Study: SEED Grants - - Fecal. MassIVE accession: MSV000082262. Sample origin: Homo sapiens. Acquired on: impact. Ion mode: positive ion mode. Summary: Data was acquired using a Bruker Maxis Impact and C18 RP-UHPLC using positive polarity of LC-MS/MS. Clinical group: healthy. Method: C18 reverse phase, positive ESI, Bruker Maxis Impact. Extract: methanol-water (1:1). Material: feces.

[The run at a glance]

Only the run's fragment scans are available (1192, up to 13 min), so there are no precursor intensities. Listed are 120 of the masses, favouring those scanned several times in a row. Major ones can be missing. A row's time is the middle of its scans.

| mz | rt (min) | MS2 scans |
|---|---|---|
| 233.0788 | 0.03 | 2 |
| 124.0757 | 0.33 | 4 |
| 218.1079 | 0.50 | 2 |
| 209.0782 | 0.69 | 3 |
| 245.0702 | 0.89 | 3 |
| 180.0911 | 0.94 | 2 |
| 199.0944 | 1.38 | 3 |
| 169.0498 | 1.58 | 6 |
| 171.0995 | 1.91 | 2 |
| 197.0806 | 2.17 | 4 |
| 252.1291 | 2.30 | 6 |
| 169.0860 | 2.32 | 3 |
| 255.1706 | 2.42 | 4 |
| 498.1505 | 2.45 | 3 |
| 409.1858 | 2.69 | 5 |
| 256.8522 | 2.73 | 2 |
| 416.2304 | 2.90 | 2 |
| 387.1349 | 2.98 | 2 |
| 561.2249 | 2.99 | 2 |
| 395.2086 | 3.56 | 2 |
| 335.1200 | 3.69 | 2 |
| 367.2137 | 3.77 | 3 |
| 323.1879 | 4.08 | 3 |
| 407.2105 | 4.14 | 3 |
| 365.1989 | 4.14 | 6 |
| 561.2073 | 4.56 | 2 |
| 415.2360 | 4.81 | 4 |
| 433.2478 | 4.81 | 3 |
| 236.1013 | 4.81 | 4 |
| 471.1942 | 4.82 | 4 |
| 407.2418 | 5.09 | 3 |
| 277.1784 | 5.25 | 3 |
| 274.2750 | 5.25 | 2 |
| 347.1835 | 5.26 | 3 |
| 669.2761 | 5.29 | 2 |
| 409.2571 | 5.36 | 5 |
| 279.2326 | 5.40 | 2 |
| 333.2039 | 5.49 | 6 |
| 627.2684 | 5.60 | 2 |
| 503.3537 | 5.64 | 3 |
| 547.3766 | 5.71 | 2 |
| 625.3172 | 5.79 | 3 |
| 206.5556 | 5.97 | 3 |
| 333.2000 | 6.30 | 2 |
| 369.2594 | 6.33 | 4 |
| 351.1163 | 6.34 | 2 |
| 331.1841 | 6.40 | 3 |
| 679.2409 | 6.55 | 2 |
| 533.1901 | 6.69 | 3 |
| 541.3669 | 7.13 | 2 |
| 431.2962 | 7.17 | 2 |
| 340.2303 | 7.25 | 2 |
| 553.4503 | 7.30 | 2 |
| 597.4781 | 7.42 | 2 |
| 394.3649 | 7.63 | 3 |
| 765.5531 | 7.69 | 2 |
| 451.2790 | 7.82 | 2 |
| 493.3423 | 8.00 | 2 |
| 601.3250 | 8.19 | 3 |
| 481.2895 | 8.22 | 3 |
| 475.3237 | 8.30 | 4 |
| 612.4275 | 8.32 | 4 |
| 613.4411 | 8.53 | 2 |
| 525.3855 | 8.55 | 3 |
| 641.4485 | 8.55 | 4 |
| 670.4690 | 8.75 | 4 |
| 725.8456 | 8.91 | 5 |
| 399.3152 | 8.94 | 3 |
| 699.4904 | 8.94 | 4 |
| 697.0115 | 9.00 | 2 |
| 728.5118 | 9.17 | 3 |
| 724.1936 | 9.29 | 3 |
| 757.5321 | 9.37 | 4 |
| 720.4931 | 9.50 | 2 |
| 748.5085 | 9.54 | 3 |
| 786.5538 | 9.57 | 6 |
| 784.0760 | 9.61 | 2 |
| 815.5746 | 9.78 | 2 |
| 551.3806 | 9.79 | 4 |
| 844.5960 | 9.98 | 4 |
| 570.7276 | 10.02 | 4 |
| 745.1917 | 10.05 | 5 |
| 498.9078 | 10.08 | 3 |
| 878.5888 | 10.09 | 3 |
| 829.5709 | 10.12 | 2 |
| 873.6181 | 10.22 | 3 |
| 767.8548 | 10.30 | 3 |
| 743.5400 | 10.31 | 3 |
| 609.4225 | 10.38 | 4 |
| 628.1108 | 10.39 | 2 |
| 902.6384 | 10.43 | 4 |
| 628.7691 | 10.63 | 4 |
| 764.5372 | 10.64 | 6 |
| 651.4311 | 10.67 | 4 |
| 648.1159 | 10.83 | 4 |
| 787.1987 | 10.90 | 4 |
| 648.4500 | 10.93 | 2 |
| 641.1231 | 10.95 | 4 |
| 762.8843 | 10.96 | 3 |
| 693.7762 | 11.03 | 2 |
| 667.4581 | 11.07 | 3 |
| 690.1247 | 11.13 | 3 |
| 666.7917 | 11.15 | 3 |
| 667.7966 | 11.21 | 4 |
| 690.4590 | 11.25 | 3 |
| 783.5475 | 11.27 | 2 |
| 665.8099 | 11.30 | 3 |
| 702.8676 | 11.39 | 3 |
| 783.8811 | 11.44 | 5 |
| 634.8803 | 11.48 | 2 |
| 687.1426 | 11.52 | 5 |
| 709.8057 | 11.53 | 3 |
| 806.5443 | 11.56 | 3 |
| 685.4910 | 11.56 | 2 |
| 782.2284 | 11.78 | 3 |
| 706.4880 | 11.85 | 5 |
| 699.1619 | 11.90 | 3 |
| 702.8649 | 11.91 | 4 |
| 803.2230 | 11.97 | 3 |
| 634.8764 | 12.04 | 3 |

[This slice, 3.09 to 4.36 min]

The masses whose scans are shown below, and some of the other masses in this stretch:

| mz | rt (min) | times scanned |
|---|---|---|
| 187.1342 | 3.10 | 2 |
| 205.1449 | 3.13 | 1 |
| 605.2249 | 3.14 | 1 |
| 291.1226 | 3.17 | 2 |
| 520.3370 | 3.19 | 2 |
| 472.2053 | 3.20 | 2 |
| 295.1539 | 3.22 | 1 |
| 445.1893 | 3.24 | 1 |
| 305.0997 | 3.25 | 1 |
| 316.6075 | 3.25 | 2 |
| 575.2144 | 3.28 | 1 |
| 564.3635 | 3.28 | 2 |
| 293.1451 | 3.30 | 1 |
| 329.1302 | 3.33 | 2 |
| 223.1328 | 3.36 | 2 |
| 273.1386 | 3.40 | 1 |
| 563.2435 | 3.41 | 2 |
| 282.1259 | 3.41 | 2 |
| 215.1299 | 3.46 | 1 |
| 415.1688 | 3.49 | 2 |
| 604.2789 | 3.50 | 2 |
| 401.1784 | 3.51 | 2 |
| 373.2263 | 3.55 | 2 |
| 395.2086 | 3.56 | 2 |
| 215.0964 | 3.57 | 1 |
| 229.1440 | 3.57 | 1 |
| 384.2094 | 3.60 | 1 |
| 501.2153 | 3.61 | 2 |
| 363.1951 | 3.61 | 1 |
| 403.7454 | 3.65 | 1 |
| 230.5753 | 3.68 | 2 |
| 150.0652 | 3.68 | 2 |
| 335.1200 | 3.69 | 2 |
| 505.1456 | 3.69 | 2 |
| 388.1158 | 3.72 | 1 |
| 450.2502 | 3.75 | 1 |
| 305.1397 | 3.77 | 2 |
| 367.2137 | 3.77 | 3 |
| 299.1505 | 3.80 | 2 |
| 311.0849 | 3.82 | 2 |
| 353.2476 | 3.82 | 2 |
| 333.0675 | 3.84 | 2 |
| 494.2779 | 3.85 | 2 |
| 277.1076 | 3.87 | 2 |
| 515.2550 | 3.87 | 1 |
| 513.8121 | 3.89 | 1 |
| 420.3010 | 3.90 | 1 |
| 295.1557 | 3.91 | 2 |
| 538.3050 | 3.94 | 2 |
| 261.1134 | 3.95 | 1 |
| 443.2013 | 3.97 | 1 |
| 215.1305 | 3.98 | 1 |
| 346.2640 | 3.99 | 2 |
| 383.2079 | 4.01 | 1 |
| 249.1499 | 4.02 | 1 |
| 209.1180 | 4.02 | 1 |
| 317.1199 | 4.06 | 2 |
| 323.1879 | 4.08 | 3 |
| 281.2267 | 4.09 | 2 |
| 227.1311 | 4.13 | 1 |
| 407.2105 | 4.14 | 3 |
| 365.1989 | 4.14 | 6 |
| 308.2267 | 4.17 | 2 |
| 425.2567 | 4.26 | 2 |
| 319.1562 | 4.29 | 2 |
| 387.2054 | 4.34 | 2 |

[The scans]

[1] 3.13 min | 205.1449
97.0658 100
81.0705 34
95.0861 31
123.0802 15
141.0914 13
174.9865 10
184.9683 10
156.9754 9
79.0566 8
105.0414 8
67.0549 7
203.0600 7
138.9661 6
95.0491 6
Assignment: Likely formula C10H20O4 ([M+H]+, ion C10H21O4+).

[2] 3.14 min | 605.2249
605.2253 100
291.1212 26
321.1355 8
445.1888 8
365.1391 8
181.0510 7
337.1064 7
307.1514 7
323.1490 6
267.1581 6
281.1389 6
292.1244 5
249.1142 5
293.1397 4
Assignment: Tentatively Lyoniresinol 9'-glucoside, COc1cc(C2c3c(cc(OC)c(O)c3OC)CC(CO)C2COC2OC(CO)C(O)C(O)C2O)cc(OC)c1O or a related isomer (C28H38O13, [M+Na]+). A better scan would help confirm this.

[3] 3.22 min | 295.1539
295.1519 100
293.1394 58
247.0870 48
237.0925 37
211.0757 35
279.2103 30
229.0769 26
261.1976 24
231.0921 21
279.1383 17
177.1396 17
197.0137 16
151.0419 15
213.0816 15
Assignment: No confident formula. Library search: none.

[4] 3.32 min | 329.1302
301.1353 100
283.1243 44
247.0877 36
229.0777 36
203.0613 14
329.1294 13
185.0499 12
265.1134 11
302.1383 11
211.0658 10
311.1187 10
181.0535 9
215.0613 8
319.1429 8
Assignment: Likely metal adduct ion. A better scan would help confirm this.

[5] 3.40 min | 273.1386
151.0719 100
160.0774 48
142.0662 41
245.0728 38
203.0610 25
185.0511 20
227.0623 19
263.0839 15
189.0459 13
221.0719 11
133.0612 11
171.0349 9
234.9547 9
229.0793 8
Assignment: Probably not a sample metabolite as such: calcium adduct ion, CaC12H25O4+.

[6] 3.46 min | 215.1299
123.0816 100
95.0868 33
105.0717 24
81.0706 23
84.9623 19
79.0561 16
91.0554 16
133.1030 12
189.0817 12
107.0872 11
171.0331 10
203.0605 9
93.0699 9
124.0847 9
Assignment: Likely formula C11H18O4 ([M+H]+, ion C11H19O4+). A better scan would help confirm this.

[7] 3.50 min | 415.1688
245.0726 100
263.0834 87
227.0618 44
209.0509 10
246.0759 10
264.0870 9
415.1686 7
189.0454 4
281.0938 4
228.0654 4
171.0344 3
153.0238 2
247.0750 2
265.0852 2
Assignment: Ranked ion formulas (unconfirmed): C22H27N2O4S+ 0.49. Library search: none.

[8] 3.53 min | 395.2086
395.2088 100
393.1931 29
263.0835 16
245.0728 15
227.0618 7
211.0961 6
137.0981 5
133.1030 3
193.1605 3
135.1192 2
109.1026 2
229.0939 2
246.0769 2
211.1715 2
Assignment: Tentative composition C19H32NaO7+. Another ion of the same compound would help confirm this.

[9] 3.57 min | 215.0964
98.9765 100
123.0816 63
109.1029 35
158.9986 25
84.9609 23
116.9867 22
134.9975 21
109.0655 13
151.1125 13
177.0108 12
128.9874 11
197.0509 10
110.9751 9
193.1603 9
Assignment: Likely metal adduct ion.

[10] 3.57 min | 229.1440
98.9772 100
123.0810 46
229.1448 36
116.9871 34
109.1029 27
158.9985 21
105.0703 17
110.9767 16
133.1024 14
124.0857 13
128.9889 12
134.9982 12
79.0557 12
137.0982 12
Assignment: Low-mass fragments fit 137.0982 C9H13O+, 109.1029 C8H13+, 79.0557 C6H7+. No confident formula. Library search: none.

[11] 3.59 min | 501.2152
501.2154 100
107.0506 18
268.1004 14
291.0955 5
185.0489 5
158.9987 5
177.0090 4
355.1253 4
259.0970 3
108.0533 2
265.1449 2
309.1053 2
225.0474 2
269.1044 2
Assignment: Probably not a sample metabolite as such: calcium adduct ion, CaC18H39NO12+.

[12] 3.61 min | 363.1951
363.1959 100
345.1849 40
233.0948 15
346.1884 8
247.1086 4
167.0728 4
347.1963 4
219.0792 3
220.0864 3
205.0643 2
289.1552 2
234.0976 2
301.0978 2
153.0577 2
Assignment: Losses from the precursor: H2O to 345.1849. Tentative composition C19H27N2O5+.

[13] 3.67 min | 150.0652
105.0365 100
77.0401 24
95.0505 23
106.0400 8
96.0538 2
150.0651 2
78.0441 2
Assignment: Tentative composition C7H8N3O+. A better scan would help confirm this. Some main peaks are unassigned, so the spectrum may be mixed.

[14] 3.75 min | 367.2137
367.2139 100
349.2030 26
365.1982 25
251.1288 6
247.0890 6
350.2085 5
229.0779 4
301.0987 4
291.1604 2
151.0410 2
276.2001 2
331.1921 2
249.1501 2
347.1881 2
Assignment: Losses from the precursor: H2O to 349.2030. Ranked ion formulas (unconfirmed): C20H31O6+ 0.88. The first would be C20H30O6 as [M+H]+. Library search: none.

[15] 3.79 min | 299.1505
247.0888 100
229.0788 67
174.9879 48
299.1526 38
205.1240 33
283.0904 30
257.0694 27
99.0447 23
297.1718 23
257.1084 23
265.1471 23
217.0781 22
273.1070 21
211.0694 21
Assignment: No confident formula. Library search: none.

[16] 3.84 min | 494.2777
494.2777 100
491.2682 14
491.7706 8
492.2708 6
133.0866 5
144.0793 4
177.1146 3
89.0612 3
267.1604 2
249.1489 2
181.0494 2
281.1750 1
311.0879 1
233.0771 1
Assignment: Low-mass fragments fit 89.0612 C4H9O2+. Commonly read as 89.0612 (polyethylene glycol unit), though other structures fit. No confident formula. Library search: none.

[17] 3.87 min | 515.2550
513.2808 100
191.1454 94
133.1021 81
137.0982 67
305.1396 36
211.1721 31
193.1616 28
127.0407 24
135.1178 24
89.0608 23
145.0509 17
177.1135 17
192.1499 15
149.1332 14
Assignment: Losses from the precursor: C12H20O10 to 191.1454. Likely formula C25H38O11 ([M+H]+, ion C25H39O11+).
Chance of each structure for C25H38O11 [M+H]+:
- CC1=CC(=O)CC(C)(C)C1C=CC(C)OC1OC(CO)C(O)C(OC(=O)CC(C)(O)CC(=O)O)C1O (in silico): 0.10
- CC1=CC(=O)CC(C)(C)C1C=CC(C)OC1OC(COC(=O)CC(C)(O)CC(=O)O)C(O)C(O)C1O (in silico): 0.04
- none of these: 0.86

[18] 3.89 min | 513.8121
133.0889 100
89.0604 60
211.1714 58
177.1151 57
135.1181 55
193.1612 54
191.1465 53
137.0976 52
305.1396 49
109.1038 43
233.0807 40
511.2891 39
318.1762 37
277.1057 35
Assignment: Low-mass fragments fit 135.1181 C10H15+, 89.0604 C4H9O2+. Commonly read as 89.0604 (polyethylene glycol unit), though other structures fit. No confident formula. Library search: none.

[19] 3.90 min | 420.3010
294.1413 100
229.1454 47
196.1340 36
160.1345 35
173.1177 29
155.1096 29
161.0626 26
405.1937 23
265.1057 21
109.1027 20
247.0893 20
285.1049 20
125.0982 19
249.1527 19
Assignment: Low-mass fragments fit 125.0982 C8H13O+, 109.1027 C8H13+. No confident formula. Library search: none.

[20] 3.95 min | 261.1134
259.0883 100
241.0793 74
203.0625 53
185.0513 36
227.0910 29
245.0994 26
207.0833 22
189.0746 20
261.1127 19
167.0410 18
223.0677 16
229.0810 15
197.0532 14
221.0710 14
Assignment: Losses from the precursor: 3 H2O to 207.0833. No confident formula. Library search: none.

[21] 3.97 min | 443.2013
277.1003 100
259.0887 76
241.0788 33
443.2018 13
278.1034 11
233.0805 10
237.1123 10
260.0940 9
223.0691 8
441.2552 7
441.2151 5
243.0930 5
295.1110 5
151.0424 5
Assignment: Ranked ion formulas (unconfirmed): C24H31N2O4S+ 0.08. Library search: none.

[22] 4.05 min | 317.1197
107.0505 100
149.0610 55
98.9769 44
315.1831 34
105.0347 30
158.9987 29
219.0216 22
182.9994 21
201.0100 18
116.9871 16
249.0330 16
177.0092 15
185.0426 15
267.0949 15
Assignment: Likely formula C15H21ClO5 ([M+H]+, ion C15H22ClO5+). A better scan would help confirm this.
Chance of each structure for C15H21ClO5 [M+H]+:
- 2-[2-[2-(2-chloroethoxy)ethoxy]ethoxy]ethyl benzoate, O=C(OCCOCCOCCOCCCl)c1ccccc1 (in silico): 0.10
- none of these: 0.90

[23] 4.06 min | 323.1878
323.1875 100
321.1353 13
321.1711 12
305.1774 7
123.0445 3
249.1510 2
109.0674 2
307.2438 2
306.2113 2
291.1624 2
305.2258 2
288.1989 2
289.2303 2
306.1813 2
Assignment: Losses from the precursor: H2O to 305.1774, CH4O to 291.1624. Tentative composition C18H27O5+. A better scan would help confirm this.

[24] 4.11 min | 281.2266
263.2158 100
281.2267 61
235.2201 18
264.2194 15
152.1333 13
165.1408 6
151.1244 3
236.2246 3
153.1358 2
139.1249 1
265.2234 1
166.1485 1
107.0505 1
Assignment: Losses from the precursor: H2O to 263.2158, CH2O2 to 235.2201. Low-mass fragments fit 165.1408 C10H17N2+. No confident formula. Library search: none.

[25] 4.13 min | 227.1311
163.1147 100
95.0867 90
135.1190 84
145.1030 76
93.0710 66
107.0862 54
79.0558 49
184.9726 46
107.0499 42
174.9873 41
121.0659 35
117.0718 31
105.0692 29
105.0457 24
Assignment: Losses from the precursor: CH2O2 + H2O to 163.1147. Likely formula C12H18O4 ([M+H]+, ion C12H19O4+). A better scan would help confirm this.

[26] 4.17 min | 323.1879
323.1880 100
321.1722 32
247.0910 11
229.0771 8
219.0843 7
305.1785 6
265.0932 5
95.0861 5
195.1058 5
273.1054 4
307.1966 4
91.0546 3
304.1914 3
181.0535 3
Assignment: Losses from the precursor: H2O to 305.1785. Tentative composition C18H27O5+. A better scan would help confirm this.

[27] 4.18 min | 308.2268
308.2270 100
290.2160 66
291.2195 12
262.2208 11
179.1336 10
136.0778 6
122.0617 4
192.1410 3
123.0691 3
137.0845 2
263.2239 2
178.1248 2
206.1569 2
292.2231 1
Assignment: Losses from the precursor: H2O to 290.2160, CH2O2 to 262.2208. Ranked ion formulas (unconfirmed): C15H34NO3S+ 0.10. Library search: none.

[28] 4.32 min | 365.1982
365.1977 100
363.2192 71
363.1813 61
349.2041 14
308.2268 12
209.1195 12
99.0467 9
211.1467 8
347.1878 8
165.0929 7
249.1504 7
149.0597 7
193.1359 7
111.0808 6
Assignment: Losses from the precursor: H2O to 347.1878. Tentative composition C20H29O6+. A better scan would help confirm this.

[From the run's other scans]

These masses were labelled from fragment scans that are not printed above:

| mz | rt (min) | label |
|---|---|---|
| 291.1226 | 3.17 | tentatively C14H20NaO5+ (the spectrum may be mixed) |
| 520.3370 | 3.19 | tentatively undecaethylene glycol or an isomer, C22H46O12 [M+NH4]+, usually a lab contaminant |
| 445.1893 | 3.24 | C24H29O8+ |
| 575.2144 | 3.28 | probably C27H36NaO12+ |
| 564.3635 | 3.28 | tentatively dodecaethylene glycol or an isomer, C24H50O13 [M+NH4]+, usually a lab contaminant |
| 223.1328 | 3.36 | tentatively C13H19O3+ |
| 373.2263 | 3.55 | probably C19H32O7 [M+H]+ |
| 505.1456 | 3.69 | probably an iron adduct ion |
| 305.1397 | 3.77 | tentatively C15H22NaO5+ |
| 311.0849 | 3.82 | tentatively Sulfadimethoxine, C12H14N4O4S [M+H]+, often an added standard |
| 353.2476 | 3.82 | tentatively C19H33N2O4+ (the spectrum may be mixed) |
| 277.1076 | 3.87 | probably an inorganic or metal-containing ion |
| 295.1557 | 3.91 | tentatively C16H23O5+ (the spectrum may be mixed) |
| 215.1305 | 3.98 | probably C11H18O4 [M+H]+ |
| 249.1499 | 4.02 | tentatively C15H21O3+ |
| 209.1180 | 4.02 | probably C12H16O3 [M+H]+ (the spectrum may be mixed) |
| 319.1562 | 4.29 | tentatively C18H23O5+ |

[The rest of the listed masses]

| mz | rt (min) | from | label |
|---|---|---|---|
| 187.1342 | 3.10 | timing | probably [M+H-H2O]+ of the molecule that gives 205.1449 (C10H20O4) |
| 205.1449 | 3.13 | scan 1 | probably C10H20O4 [M+H]+ |
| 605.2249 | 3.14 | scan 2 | tentatively Lyoniresinol 9'-glucoside or an isomer, C28H38O13 [M+Na]+ |
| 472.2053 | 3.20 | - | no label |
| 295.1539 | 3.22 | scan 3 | no label |
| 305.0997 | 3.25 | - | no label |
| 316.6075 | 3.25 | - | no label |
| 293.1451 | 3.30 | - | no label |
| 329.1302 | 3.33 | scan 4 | probably a metal adduct ion |
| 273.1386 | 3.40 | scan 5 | probably a calcium adduct ion |
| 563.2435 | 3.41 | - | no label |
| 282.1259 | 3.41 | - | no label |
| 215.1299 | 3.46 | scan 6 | probably C11H18O4 [M+H]+ |
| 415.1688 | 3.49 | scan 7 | no label |
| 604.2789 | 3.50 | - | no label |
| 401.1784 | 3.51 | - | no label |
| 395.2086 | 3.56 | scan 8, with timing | probably [M+Na]+ of the molecule that gives 373.2263 (C19H32O7) |
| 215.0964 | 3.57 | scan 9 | probably a metal adduct ion |
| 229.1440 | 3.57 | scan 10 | no label |
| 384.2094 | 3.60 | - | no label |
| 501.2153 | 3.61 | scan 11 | probably a calcium adduct ion |
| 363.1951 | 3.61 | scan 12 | tentatively C19H27N2O5+ |
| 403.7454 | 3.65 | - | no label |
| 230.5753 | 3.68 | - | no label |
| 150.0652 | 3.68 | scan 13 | tentatively C7H8N3O+ (the spectrum may be mixed) |
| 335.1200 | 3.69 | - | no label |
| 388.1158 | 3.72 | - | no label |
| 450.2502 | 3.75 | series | probably a PEG-type polymer or detergent, one of a series 44.026 Da apart in neutral mass |
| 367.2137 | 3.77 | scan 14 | no label |
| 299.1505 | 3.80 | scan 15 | no label |
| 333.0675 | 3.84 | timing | probably [M+Na]+ of the molecule that gives 311.0849 (tentatively Sulfadimethoxine), often an added standard |
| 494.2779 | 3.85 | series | probably a PEG-type polymer or detergent, one of a series 44.026 Da apart in neutral mass |
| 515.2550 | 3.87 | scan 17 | probably C25H38O11 [M+H]+ |
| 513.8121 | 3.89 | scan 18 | no label |
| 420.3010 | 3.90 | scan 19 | no label |
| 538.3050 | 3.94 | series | probably a PEG-type polymer or detergent, one of a series 44.026 Da apart in neutral mass |
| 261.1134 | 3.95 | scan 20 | no label |
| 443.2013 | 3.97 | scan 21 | no label |
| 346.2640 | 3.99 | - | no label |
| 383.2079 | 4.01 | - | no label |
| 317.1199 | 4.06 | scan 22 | probably C15H21ClO5 [M+H]+ |
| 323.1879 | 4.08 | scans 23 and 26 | tentatively C18H27O5+ |
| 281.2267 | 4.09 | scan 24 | no label |
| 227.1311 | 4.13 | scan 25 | probably C12H18O4 [M+H]+ |
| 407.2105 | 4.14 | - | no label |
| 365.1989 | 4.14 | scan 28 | tentatively C20H29O6+ |
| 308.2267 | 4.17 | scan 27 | no label |
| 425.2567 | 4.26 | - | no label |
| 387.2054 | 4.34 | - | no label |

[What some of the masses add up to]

- At 3.13 min, 2 masses probably come from one molecule, C10H20O4: 205.1449 [M+H]+ and 187.1342 [M+H-H2O]+.
- At 3.55 min, 2 masses probably come from one molecule, C19H32O7: 373.2263 [M+H]+ and 395.2086 [M+Na]+.
- At 3.82 min, 2 masses probably come from one molecule, tentatively Sulfadimethoxine (C12H14N4O4S), often an added standard: 311.0849 [M+H]+ and 333.0675 [M+Na]+.